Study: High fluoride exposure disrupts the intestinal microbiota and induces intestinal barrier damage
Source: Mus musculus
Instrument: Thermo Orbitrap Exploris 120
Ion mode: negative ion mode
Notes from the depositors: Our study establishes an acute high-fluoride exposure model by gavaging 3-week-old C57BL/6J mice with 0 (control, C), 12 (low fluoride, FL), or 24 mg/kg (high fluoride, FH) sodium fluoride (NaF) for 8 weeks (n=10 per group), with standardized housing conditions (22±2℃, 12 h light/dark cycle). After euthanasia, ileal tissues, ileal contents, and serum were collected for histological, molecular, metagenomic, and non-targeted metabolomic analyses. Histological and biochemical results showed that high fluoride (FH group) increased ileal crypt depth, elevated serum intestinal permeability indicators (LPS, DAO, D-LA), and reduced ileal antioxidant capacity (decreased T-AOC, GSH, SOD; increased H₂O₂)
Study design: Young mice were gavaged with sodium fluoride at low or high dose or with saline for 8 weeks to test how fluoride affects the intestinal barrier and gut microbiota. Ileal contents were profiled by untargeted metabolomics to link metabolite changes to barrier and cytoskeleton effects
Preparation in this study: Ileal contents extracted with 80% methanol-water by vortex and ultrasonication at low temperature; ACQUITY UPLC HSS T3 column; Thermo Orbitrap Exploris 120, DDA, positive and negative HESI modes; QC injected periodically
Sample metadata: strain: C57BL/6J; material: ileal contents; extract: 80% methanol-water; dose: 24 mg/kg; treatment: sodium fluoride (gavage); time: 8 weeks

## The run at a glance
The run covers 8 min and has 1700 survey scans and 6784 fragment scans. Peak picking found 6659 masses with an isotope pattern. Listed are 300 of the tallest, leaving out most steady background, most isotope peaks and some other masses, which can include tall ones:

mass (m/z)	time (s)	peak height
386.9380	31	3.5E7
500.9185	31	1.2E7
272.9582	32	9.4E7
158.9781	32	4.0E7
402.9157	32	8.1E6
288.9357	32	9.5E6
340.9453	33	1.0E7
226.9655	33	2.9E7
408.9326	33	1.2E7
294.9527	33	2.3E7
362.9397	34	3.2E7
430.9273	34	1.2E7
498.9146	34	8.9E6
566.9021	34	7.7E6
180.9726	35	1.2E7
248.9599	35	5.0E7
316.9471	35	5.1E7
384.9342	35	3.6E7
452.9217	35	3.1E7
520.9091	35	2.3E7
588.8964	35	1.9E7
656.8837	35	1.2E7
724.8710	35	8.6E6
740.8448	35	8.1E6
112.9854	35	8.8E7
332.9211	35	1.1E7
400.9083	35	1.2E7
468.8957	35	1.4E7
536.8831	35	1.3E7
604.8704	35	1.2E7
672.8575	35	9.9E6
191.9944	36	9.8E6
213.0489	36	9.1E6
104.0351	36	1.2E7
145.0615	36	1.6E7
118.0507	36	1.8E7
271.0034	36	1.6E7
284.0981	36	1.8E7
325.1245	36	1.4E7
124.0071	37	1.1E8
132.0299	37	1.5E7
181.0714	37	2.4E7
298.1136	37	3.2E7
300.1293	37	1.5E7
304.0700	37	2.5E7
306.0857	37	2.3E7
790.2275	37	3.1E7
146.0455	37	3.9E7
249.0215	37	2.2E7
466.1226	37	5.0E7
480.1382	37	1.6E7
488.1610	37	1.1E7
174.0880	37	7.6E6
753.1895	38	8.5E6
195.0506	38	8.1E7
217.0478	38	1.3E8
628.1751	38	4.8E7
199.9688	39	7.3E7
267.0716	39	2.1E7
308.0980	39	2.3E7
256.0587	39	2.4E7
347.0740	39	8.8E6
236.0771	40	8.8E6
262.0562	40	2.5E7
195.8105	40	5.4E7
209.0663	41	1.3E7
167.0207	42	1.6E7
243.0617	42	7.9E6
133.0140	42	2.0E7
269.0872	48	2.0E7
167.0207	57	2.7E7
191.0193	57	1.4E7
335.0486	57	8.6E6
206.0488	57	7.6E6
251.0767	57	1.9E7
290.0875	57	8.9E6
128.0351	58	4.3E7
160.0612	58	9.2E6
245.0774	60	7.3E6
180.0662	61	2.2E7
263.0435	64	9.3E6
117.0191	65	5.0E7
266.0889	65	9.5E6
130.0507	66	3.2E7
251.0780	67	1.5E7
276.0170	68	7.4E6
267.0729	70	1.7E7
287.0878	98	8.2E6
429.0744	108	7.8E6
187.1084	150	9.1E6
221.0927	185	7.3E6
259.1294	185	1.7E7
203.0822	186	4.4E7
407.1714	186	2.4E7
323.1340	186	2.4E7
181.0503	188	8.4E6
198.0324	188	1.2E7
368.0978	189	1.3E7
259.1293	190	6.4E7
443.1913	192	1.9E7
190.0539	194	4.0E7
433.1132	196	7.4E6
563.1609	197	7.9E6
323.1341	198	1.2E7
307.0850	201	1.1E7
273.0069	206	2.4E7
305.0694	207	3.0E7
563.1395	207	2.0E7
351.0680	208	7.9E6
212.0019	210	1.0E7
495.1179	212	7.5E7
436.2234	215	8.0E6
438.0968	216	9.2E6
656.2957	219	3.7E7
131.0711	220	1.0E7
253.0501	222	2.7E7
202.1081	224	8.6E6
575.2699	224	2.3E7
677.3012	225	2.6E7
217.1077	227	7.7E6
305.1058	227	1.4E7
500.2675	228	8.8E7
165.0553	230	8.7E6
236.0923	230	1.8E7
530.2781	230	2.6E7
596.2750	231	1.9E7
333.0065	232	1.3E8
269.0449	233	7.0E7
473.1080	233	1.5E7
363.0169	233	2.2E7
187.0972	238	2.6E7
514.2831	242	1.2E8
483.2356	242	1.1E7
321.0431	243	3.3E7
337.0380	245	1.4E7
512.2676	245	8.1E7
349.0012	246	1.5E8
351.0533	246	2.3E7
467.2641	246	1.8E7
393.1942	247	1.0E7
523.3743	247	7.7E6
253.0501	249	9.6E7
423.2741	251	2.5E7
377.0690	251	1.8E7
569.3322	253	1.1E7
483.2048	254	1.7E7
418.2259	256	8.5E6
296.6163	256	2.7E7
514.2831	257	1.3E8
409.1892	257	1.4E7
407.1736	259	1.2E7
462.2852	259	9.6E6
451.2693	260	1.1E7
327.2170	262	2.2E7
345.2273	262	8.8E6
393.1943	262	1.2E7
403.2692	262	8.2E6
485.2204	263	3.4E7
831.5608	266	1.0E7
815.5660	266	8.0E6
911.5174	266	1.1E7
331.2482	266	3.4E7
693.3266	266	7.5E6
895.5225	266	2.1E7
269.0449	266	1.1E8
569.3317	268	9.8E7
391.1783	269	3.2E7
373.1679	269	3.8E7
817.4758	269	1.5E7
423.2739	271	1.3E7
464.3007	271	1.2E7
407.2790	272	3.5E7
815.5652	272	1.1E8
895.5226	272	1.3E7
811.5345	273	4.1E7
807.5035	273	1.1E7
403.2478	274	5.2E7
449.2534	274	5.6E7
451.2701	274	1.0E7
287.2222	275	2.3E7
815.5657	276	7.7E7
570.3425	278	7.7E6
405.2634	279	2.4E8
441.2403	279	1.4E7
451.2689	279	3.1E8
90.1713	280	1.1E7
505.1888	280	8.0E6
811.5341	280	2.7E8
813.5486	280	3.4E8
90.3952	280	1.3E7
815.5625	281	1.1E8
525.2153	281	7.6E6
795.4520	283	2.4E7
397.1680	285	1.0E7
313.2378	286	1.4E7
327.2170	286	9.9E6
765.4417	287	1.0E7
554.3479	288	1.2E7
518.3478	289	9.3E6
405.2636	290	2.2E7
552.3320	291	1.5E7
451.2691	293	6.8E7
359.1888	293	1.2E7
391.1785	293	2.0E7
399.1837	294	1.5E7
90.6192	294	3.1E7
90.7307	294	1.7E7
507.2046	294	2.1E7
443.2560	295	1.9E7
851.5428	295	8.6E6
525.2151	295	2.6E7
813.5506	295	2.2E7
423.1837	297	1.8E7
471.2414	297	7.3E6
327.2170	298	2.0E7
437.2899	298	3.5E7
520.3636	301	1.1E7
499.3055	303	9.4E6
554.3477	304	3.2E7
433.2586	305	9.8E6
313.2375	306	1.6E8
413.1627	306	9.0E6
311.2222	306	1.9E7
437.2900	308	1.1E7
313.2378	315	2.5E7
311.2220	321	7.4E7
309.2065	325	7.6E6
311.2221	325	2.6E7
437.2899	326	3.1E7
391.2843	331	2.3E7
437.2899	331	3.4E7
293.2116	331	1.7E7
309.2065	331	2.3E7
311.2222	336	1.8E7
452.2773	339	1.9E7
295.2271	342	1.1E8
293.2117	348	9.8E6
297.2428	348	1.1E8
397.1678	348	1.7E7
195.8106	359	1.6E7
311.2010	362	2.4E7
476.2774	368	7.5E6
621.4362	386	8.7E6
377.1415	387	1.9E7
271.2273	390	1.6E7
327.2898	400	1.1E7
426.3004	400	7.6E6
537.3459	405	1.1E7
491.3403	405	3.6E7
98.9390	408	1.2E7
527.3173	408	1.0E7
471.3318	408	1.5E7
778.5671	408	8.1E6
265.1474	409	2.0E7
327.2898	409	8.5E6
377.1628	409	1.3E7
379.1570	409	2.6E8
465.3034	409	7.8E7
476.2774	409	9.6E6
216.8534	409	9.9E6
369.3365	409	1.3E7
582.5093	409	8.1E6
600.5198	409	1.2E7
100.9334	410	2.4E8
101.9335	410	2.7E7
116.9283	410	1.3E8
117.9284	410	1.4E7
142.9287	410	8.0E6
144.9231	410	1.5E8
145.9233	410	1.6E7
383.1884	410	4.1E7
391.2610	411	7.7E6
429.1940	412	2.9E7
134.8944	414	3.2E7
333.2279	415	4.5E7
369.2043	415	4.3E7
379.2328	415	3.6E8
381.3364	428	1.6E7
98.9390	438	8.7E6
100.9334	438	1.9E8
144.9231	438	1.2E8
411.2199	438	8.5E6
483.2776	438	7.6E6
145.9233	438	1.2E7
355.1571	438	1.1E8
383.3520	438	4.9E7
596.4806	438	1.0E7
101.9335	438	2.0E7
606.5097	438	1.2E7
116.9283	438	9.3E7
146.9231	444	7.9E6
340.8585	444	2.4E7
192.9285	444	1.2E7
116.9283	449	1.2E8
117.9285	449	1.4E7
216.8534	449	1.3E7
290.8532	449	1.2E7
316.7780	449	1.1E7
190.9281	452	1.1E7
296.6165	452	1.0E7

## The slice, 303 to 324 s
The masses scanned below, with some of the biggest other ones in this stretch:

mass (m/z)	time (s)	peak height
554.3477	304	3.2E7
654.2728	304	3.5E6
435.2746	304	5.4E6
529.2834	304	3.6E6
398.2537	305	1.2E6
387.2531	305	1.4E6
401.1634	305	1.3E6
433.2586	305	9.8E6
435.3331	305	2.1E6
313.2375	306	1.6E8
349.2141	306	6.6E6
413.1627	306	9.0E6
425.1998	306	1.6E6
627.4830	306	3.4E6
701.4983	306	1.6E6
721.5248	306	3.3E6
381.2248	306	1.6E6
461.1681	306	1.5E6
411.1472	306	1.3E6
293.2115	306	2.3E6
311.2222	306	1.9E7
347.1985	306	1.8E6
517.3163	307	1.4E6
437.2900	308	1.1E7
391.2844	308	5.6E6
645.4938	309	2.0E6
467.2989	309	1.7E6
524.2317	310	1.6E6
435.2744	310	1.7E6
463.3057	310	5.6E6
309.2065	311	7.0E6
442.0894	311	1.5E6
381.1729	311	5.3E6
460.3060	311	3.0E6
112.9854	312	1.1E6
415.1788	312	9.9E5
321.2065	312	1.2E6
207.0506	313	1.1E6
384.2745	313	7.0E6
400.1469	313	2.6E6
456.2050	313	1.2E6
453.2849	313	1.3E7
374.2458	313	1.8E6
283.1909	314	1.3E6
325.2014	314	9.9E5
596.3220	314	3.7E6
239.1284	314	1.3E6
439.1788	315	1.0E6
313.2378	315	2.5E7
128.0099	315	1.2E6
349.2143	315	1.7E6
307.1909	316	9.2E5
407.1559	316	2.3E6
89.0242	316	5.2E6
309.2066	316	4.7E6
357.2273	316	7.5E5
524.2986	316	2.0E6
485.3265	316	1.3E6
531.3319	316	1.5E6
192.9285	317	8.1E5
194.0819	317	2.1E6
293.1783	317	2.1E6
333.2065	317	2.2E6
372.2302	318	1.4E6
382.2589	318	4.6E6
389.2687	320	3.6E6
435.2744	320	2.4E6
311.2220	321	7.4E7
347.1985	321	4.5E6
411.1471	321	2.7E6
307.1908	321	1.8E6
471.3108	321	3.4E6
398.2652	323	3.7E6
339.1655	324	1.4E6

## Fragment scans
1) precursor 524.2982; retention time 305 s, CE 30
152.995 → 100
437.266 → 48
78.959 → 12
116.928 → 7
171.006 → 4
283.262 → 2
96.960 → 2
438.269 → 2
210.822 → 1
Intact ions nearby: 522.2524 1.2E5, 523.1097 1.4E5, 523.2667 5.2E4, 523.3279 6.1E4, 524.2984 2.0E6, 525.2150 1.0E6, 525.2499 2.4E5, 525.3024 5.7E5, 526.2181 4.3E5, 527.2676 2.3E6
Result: [M-H]- of LPS 18:0, C24H48NO9P; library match, given at the level the spectrum supports. The spectrum gives chain length, not branching or attachment site.
Annotated peaks:
- m/z 78.959 O3P-
- m/z 152.995 C3H6O5P-
- m/z 171.006 C3H8O6P-
- m/z 437.266 C21H42O7P- loss of C3H5NO2

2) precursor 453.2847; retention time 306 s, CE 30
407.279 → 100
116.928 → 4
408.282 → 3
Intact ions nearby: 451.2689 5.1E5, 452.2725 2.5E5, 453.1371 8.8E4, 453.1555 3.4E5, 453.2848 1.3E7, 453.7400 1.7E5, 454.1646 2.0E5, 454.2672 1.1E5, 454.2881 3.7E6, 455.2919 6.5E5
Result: The ion is C25H41O7-. Class: Steroids and steroid derivatives.
Annotated peaks:
- m/z 407.279 C24H39O5- loss of CH2O2

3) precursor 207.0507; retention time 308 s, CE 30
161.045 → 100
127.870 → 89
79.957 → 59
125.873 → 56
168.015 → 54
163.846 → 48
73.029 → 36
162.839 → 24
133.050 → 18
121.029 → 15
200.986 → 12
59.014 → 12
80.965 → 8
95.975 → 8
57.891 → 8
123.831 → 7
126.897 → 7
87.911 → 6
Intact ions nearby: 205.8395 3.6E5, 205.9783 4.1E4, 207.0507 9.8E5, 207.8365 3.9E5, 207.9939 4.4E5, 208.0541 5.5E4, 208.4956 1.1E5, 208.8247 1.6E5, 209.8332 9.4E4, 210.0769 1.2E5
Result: The ion is C7H11O7-. Much of the strong signal is not assigned to this ion.

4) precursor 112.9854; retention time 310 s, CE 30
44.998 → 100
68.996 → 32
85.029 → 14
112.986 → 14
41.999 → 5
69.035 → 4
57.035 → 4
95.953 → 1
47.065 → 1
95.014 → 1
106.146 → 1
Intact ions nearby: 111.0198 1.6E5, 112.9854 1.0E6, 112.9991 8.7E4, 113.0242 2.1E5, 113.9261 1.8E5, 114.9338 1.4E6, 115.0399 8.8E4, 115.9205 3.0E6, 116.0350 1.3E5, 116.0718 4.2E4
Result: The ion is C2F3O2-. Much of the strong signal is not assigned to this ion.

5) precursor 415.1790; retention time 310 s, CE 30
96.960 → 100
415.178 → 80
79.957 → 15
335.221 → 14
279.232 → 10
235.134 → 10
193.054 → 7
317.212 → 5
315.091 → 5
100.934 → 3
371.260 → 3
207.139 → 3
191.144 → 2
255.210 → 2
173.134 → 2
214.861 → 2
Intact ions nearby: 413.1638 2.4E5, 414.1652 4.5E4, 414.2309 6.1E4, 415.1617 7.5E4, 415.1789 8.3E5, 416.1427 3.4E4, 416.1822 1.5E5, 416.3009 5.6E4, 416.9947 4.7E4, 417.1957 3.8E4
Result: C20H31O7S-; most likely C20H32O7S as [M-H]-. No structure assigned.
Annotated peaks:
- m/z 96.960 HO4S-
- m/z 193.054 C7H13O4S-
- m/z 235.134 C14H19O3-
- m/z 279.232 C18H31O2-
- m/z 315.091 C14H19O6S-
- m/z 317.212 C20H29O3- loss of H2O4S
- m/z 335.221 C20H31O4- loss of SO3
- m/z 415.178 C20H31O7S- (precursor)

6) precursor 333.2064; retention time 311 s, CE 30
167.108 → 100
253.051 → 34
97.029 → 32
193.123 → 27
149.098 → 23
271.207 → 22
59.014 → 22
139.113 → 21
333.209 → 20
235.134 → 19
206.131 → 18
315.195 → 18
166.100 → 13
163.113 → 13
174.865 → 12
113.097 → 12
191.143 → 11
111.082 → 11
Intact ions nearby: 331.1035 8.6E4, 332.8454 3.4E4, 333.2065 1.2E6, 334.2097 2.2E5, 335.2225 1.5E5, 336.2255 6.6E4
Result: C20H29O4-; most likely C20H30O4 as [M-H]-. No structure assigned.
Annotated peaks:
- m/z 59.014 C2H3O2-
- m/z 97.029 C5H5O2-
- m/z 111.082 C7H11O-
- m/z 113.097 C7H13O-
- m/z 139.113 C9H15O-
- m/z 149.098 C10H13O-
- m/z 163.113 C11H15O-
- m/z 166.100 C10H14O2-•
- m/z 167.108 C10H15O2-
- m/z 191.143 C13H19O-
- m/z 193.123 C12H17O2-
- m/z 206.131 C13H18O2-•
- m/z 235.134 C14H19O3- loss of C6H10O
- m/z 271.207 C19H27O- loss of CH2O3
- m/z 315.195 C20H27O3- loss of H2O
- m/z 333.209 C20H29O4- (precursor)

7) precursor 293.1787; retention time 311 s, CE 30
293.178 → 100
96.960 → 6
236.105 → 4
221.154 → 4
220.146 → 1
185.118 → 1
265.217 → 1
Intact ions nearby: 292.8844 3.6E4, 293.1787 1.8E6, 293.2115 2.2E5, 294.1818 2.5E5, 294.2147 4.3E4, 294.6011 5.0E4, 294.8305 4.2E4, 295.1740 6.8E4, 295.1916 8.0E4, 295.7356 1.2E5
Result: [M-H]- of C14H30O4S; a weak lead is Myristyl sulfate, CCCCCCCCCCCCCCOS(=O)(=O)O or something close to it.
Annotated peaks:
- m/z 96.960 HO4S-
- m/z 185.118 C10H17O3-
- m/z 221.154 C14H21O2-
- m/z 293.178 C14H29O4S- (precursor)

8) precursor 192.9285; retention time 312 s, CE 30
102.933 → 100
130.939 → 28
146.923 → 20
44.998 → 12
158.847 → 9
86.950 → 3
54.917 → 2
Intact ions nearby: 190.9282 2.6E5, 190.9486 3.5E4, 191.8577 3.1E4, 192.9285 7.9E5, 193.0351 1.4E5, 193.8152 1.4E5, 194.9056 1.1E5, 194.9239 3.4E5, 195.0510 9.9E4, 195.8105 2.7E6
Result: Reads as inorganic or metal-containing ion.

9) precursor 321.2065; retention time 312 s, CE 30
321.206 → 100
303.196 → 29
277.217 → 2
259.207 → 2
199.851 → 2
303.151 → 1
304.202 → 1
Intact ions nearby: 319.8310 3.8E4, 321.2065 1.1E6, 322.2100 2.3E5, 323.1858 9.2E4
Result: C19H29O4-; most likely C19H30O4 as [M-H]-. No structure assigned.
Annotated peaks:
- m/z 259.207 C18H27O- loss of CH2O3
- m/z 277.217 C18H29O2- loss of CO2
- m/z 303.196 C19H27O3- loss of H2O
- m/z 321.206 C19H29O4- (precursor)

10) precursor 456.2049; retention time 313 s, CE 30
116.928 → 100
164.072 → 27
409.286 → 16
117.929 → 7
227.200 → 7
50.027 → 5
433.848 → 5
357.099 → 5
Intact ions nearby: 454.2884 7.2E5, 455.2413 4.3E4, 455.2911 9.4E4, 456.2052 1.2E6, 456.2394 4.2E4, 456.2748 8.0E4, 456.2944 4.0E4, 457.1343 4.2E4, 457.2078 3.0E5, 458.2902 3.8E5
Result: Best ion formula, uncertain: C22H34NO7S-. Another ion of the same compound would help confirm this. Much of the strong signal is not assigned to this ion.

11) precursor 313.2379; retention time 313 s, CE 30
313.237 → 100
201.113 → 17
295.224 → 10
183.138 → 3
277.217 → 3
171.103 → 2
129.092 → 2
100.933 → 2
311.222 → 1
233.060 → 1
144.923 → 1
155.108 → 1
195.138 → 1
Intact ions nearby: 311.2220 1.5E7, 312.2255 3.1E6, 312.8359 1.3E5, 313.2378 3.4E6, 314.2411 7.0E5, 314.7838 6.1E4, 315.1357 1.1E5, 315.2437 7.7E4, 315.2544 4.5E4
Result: The ion is C18H33O4-. Class: Fatty Acyls.
Annotated peaks:
- m/z 129.092 C7H13O2-
- m/z 171.103 C9H15O3-
- m/z 183.138 C11H19O2-
- m/z 201.113 C10H17O4-
- m/z 277.217 C18H29O2- loss of 2 H2O
- m/z 313.237 C18H33O4- (precursor)

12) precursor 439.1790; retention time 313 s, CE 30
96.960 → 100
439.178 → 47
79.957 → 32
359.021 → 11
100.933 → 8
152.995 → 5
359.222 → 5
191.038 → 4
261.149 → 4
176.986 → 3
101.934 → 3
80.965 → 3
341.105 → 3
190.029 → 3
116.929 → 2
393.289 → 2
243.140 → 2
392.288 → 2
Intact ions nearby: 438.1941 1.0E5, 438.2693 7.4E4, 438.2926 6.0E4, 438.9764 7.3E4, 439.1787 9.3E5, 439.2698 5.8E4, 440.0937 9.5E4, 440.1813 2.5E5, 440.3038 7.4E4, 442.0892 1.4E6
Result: C22H31O7S-; most likely C22H32O7S as [M-H]-. No structure assigned.
Annotated peaks:
- m/z 96.960 HO4S-
- m/z 191.038 C7H11O4S-
- m/z 359.222 C22H31O4- loss of SO3
- m/z 439.178 C22H31O7S- (precursor)

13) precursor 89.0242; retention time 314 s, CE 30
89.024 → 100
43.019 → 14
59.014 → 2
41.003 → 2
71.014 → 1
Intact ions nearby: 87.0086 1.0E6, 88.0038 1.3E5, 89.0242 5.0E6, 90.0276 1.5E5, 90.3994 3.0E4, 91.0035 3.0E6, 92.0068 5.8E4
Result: The ion is C3H5O3-.
Annotated peaks:
- m/z 41.003 C2HO- loss of CH4O2
- m/z 43.019 C2H3O- loss of CH2O2
- m/z 59.014 C2H3O2- loss of CH2O
- m/z 71.014 C3H3O2- loss of H2O
- m/z 89.024 C3H5O3- (precursor)

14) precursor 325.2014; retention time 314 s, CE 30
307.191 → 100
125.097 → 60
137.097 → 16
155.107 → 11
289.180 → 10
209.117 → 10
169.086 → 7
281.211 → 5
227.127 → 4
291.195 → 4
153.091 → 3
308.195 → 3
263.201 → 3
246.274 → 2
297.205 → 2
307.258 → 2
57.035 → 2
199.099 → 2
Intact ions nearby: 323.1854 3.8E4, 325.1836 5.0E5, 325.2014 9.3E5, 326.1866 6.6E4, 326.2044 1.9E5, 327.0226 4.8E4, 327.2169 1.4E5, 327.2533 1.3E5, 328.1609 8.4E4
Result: C18H29O5-; most likely C18H30O5 as [M-H]-. No structure assigned. Class: Fatty Acyls.
Annotated peaks:
- m/z 125.097 C8H13O-
- m/z 137.097 C9H13O-
- m/z 155.107 C9H15O2-
- m/z 169.086 C9H13O3-
- m/z 209.117 C12H17O3-
- m/z 281.211 C17H29O3- loss of CO2
- m/z 289.180 C18H25O3- loss of 2 H2O
- m/z 307.191 C18H27O4- loss of H2O

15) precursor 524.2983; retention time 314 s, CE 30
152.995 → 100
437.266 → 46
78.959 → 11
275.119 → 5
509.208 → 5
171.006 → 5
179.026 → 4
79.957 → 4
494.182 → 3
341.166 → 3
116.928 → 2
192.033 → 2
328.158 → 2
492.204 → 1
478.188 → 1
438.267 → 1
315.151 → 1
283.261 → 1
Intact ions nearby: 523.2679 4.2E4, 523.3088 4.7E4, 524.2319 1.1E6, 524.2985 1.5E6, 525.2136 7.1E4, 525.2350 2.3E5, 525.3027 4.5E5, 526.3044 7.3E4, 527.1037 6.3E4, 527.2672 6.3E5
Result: Lipid LPS 18:0 (C24H48NO9P, [M-H]-), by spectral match. (lysophosphatidylserine).
Annotated peaks:
- m/z 78.959 O3P-
- m/z 152.995 C3H6O5P-
- m/z 171.006 C3H8O6P-
- m/z 437.266 C21H42O7P- loss of C3H5NO2

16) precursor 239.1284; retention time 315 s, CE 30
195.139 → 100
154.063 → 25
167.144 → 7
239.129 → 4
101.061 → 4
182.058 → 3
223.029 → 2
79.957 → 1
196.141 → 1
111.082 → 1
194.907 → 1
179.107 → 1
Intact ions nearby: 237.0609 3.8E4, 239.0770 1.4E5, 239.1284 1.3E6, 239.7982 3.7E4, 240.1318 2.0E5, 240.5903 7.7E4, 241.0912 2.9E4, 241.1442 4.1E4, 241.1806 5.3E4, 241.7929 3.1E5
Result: C13H19O4-; most likely C13H20O4 as [M-H]-. No structure assigned.
Ranked candidates for C13H20O4 [M-H]-:
- CC(C)CC(=O)C1=C(O)C(CC(C)C)OC1=O, p=0.07
- CC(C)(C)C(=O)C1(O)OC(=O)C=C1C(C)(C)C (in silico), p=0.07
- not listed, p=0.86
Annotated peaks:
- m/z 101.061 C5H9O2-
- m/z 154.063 C8H10O3-•
- m/z 167.144 C11H19O- loss of C2O3
- m/z 195.139 C12H19O2- loss of CO2
- m/z 239.129 C13H19O4- (precursor)

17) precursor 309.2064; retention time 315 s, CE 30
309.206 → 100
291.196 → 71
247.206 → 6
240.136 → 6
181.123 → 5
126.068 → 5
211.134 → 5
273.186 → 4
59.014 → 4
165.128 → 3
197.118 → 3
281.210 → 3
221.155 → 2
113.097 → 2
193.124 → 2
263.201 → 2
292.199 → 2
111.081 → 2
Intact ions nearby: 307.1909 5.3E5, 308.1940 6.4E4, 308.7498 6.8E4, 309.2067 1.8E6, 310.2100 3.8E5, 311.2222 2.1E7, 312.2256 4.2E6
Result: The ion is C18H29O4-. Class: Fatty Acyls.
Annotated peaks:
- m/z 59.014 C2H3O2-
- m/z 165.128 C11H17O-
- m/z 181.123 C11H17O2-
- m/z 197.118 C11H17O3-
- m/z 211.134 C12H19O3- loss of C6H10O
- m/z 247.206 C17H27O- loss of CH2O3
- m/z 273.186 C18H25O2- loss of 2 H2O
- m/z 291.196 C18H27O3- loss of H2O
- m/z 309.206 C18H29O4- (precursor)

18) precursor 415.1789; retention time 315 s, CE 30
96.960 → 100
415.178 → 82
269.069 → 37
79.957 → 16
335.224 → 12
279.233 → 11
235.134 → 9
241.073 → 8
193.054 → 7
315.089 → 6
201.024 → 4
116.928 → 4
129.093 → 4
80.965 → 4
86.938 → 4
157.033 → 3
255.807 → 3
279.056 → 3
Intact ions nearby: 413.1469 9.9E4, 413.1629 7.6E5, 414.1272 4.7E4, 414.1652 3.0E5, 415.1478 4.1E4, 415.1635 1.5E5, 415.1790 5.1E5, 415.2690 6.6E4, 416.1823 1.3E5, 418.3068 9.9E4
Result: C20H31O7S-; most likely C20H32O7S as [M-H]-. No structure assigned.
Annotated peaks:
- m/z 96.960 HO4S-
- m/z 193.054 C7H13O4S-
- m/z 235.134 C14H19O3-
- m/z 269.069 C9H17O7S-
- m/z 279.233 C18H31O2-
- m/z 315.089 C14H19O6S-
- m/z 415.178 C20H31O7S- (precursor)

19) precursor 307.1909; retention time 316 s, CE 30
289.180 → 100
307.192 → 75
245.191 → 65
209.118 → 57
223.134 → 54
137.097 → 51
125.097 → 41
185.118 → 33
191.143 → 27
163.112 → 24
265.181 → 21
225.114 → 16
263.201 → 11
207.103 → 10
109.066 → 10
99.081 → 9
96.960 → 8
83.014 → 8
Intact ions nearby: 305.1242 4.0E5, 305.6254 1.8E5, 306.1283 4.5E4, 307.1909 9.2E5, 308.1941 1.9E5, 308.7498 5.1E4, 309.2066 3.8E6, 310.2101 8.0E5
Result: The ion is C18H27O4-.
Annotated peaks:
- m/z 83.014 C4H3O2-
- m/z 99.081 C6H11O-
- m/z 109.066 C7H9O-
- m/z 125.097 C8H13O-
- m/z 137.097 C9H13O-
- m/z 163.112 C11H15O-
- m/z 185.118 C10H17O3-
- m/z 191.143 C13H19O-
- m/z 209.118 C12H17O3- loss of C6H10O
- m/z 223.134 C13H19O3- loss of C5H8O
- m/z 225.114 C12H17O4- loss of C6H10
- m/z 245.191 C17H25O- loss of CH2O3
- m/z 263.201 C17H27O2- loss of CO2
- m/z 265.181 C16H25O3- loss of C2H2O
- m/z 289.180 C18H25O3- loss of H2O
- m/z 307.192 C18H27O4- (precursor)

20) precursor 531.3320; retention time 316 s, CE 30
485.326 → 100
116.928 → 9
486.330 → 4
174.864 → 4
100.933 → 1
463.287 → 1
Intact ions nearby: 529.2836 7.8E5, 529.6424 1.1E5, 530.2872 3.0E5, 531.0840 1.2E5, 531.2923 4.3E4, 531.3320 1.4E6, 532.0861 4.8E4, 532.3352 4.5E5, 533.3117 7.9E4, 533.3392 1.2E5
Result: The ion is C31H47O7-.
Annotated peaks:
- m/z 485.326 C30H45O5- loss of CH2O2

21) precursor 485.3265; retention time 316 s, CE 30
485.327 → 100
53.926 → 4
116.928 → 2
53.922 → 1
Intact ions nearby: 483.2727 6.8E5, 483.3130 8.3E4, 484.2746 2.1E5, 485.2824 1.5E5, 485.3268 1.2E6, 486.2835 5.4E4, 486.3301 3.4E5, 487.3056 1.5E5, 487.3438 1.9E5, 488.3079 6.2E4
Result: The ion is C30H45O5-. Another ion of the same compound would help confirm this.

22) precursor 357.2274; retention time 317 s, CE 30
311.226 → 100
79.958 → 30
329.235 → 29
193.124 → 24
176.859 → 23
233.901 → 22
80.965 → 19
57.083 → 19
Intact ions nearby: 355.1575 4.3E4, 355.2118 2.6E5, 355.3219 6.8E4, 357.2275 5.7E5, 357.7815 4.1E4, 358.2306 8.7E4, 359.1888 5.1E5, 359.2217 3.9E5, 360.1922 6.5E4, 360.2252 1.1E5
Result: The ion is C19H33O6-. This scan alone may not settle the call.

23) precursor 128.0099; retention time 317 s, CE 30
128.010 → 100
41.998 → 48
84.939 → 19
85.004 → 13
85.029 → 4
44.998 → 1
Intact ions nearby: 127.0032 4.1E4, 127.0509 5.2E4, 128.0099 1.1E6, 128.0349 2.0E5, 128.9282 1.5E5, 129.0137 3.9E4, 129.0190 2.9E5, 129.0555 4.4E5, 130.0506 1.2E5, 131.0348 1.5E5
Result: The ion is C3H2N3O3-.
Annotated peaks:
- m/z 41.998 CNO- loss of C2H2N2O2
- m/z 85.004 C2HN2O2- loss of HNCO
- m/z 128.010 C3H2N3O3- (precursor)

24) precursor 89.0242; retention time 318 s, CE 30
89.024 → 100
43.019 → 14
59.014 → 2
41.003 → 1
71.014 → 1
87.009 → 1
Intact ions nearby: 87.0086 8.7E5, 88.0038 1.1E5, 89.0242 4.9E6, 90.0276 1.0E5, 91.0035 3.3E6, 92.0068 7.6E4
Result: The ion is C3H5O3-.
Annotated peaks:
- m/z 41.003 C2HO- loss of CH4O2
- m/z 43.019 C2H3O- loss of CH2O2
- m/z 59.014 C2H3O2- loss of CH2O
- m/z 71.014 C3H3O2- loss of H2O
- m/z 89.024 C3H5O3- (precursor)

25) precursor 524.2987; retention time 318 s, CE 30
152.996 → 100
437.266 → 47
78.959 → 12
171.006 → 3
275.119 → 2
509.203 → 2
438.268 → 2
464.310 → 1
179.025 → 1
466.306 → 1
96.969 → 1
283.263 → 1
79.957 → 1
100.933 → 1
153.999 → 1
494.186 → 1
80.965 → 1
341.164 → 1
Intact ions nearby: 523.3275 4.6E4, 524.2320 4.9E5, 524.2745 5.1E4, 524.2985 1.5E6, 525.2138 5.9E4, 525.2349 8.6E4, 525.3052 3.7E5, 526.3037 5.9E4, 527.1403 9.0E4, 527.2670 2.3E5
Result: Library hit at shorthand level: LPS 18:0 | C24H48NO9P | [M-H]-. The spectrum gives chain length, not branching or attachment site. Compound class: lysophosphatidylserine.
Annotated peaks:
- m/z 78.959 O3P-
- m/z 152.996 C3H6O5P-
- m/z 171.006 C3H8O6P-
- m/z 437.266 C21H42O7P- loss of C3H5NO2

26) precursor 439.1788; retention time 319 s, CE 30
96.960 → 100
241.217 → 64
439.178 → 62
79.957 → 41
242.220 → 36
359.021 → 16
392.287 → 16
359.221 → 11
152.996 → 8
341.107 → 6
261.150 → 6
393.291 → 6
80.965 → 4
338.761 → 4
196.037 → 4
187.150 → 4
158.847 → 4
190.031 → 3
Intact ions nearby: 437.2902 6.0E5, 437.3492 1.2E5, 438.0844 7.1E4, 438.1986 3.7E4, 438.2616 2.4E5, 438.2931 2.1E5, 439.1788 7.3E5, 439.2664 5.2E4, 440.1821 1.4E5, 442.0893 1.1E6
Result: C22H31O7S-; most likely C22H32O7S as [M-H]-. No structure assigned.
Annotated peaks:
- m/z 80.965 HO3S-
- m/z 96.960 HO4S-
- m/z 261.150 C16H21O3-
- m/z 359.221 C22H31O4- loss of SO3
- m/z 439.178 C22H31O7S- (precursor)

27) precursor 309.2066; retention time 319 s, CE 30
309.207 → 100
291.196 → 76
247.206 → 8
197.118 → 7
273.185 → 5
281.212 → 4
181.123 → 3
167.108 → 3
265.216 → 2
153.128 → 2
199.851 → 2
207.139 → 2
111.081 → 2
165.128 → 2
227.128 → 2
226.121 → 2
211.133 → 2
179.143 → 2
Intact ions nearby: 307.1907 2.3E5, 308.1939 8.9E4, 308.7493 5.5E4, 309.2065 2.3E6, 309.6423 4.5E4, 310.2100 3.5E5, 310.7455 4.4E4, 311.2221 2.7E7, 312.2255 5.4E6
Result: The ion is C18H29O4-. Class: Fatty Acyls.
Annotated peaks:
- m/z 197.118 C11H17O3-
- m/z 247.206 C17H27O- loss of CH2O3
- m/z 273.185 C18H25O2- loss of 2 H2O
- m/z 281.212 C17H29O3- loss of CO
- m/z 291.196 C18H27O3- loss of H2O
- m/z 309.207 C18H29O4- (precursor)

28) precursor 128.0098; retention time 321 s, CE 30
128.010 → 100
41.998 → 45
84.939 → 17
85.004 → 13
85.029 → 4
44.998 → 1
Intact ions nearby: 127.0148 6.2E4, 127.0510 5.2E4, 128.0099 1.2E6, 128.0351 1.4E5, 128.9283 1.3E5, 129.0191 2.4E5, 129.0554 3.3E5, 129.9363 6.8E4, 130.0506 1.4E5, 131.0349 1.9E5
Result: The ion is C3H2N3O3-.
Annotated peaks:
- m/z 41.998 CNO- loss of C2H2N2O2
- m/z 85.004 C2HN2O2- loss of HNCO
- m/z 128.010 C3H2N3O3- (precursor)

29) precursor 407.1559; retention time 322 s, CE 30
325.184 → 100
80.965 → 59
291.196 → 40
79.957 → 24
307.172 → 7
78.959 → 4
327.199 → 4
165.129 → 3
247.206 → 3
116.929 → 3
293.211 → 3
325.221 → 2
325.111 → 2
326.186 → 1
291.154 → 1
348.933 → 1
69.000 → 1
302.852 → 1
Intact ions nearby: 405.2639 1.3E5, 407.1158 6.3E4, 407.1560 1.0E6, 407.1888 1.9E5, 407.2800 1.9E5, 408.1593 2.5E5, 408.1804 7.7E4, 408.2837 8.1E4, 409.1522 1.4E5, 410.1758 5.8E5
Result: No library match. Candidate ion formulas, none certain: C18H31O6S2- 0.18.

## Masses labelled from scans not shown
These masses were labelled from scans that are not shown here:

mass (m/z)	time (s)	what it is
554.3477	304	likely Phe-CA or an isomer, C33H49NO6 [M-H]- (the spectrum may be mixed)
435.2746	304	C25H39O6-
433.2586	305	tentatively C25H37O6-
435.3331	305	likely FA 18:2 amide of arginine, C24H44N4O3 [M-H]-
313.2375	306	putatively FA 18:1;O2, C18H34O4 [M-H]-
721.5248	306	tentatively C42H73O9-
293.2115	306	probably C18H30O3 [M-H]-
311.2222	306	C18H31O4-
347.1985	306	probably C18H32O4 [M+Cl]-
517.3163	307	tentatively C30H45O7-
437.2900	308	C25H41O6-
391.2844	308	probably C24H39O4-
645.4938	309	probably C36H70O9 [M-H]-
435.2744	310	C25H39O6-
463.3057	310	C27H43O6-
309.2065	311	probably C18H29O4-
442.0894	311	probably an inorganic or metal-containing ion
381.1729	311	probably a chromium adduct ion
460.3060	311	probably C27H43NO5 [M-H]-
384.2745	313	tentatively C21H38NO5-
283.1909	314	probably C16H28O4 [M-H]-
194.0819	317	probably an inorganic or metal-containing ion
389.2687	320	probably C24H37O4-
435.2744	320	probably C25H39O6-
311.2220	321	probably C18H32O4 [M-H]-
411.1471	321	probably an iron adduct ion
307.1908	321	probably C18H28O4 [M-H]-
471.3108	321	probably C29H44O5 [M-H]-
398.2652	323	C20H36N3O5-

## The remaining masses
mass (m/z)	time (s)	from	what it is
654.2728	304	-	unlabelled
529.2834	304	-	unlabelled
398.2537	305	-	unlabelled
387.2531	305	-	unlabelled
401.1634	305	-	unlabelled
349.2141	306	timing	probably [M+Cl]- of the molecule that gives 313.2375 (putatively FA 18:1;O2)
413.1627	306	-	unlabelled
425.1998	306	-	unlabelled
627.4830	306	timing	probably [2M-H]- of the molecule that gives 313.2375 (putatively FA 18:1;O2)
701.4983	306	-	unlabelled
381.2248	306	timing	probably [M-H+HCOONa]- of the molecule that gives 313.2375 (putatively FA 18:1;O2)
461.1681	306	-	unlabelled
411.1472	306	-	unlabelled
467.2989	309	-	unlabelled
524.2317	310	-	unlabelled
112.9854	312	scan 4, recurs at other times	probably C2F3O2- (the spectrum may be mixed) (perhaps background, or a peak's tail)
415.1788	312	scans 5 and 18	probably C20H32O7S [M-H]-
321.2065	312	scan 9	probably C19H30O4 [M-H]-
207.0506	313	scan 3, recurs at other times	probably C7H11O7- (the spectrum may be mixed) (perhaps background, or a peak's tail)
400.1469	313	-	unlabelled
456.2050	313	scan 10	tentatively C22H34NO7S- (the spectrum may be mixed)
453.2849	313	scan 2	C25H41O7-
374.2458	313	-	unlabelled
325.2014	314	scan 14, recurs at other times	probably C18H30O5 [M-H]- (perhaps background, or a peak's tail)
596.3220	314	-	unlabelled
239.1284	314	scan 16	probably C13H20O4 [M-H]-
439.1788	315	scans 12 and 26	probably C22H32O7S [M-H]-
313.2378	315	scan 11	C18H33O4-
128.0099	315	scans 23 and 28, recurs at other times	C3H2N3O3- (perhaps background, or a peak's tail)
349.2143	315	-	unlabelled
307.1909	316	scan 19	C18H27O4-
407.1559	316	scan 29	unlabelled
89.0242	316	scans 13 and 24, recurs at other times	C3H5O3- (perhaps background, or a peak's tail)
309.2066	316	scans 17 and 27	C18H29O4-
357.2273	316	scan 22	probably C19H33O6-
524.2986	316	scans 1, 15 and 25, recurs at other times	putatively LPS 18:0, C24H48NO9P [M-H]- (perhaps background, or a peak's tail)
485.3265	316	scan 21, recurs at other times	probably C30H45O5- (perhaps background, or a peak's tail)
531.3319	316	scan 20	C31H47O7-
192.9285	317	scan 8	probably an inorganic or metal-containing ion
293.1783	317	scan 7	tentatively Myristyl sulfate or an isomer, C14H30O4S [M-H]-, usually a lab contaminant
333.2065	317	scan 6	probably C20H30O4 [M-H]-
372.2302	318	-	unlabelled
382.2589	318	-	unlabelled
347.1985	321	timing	probably [M+Cl]- of the molecule that gives 311.2220 (C18H32O4)
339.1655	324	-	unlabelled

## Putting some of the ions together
- At 306 s, 4 masses probably come from one molecule, putatively FA 18:1;O2 (C18H34O4): 313.2375 [M-H]-, 349.2141 [M+Cl]-, 381.2248 [M-H+HCOONa]- and 627.4830 [2M-H]-.
- At 321 s, 2 masses probably come from one molecule, C18H32O4: 311.2220 [M-H]- and 347.1985 [M+Cl]-.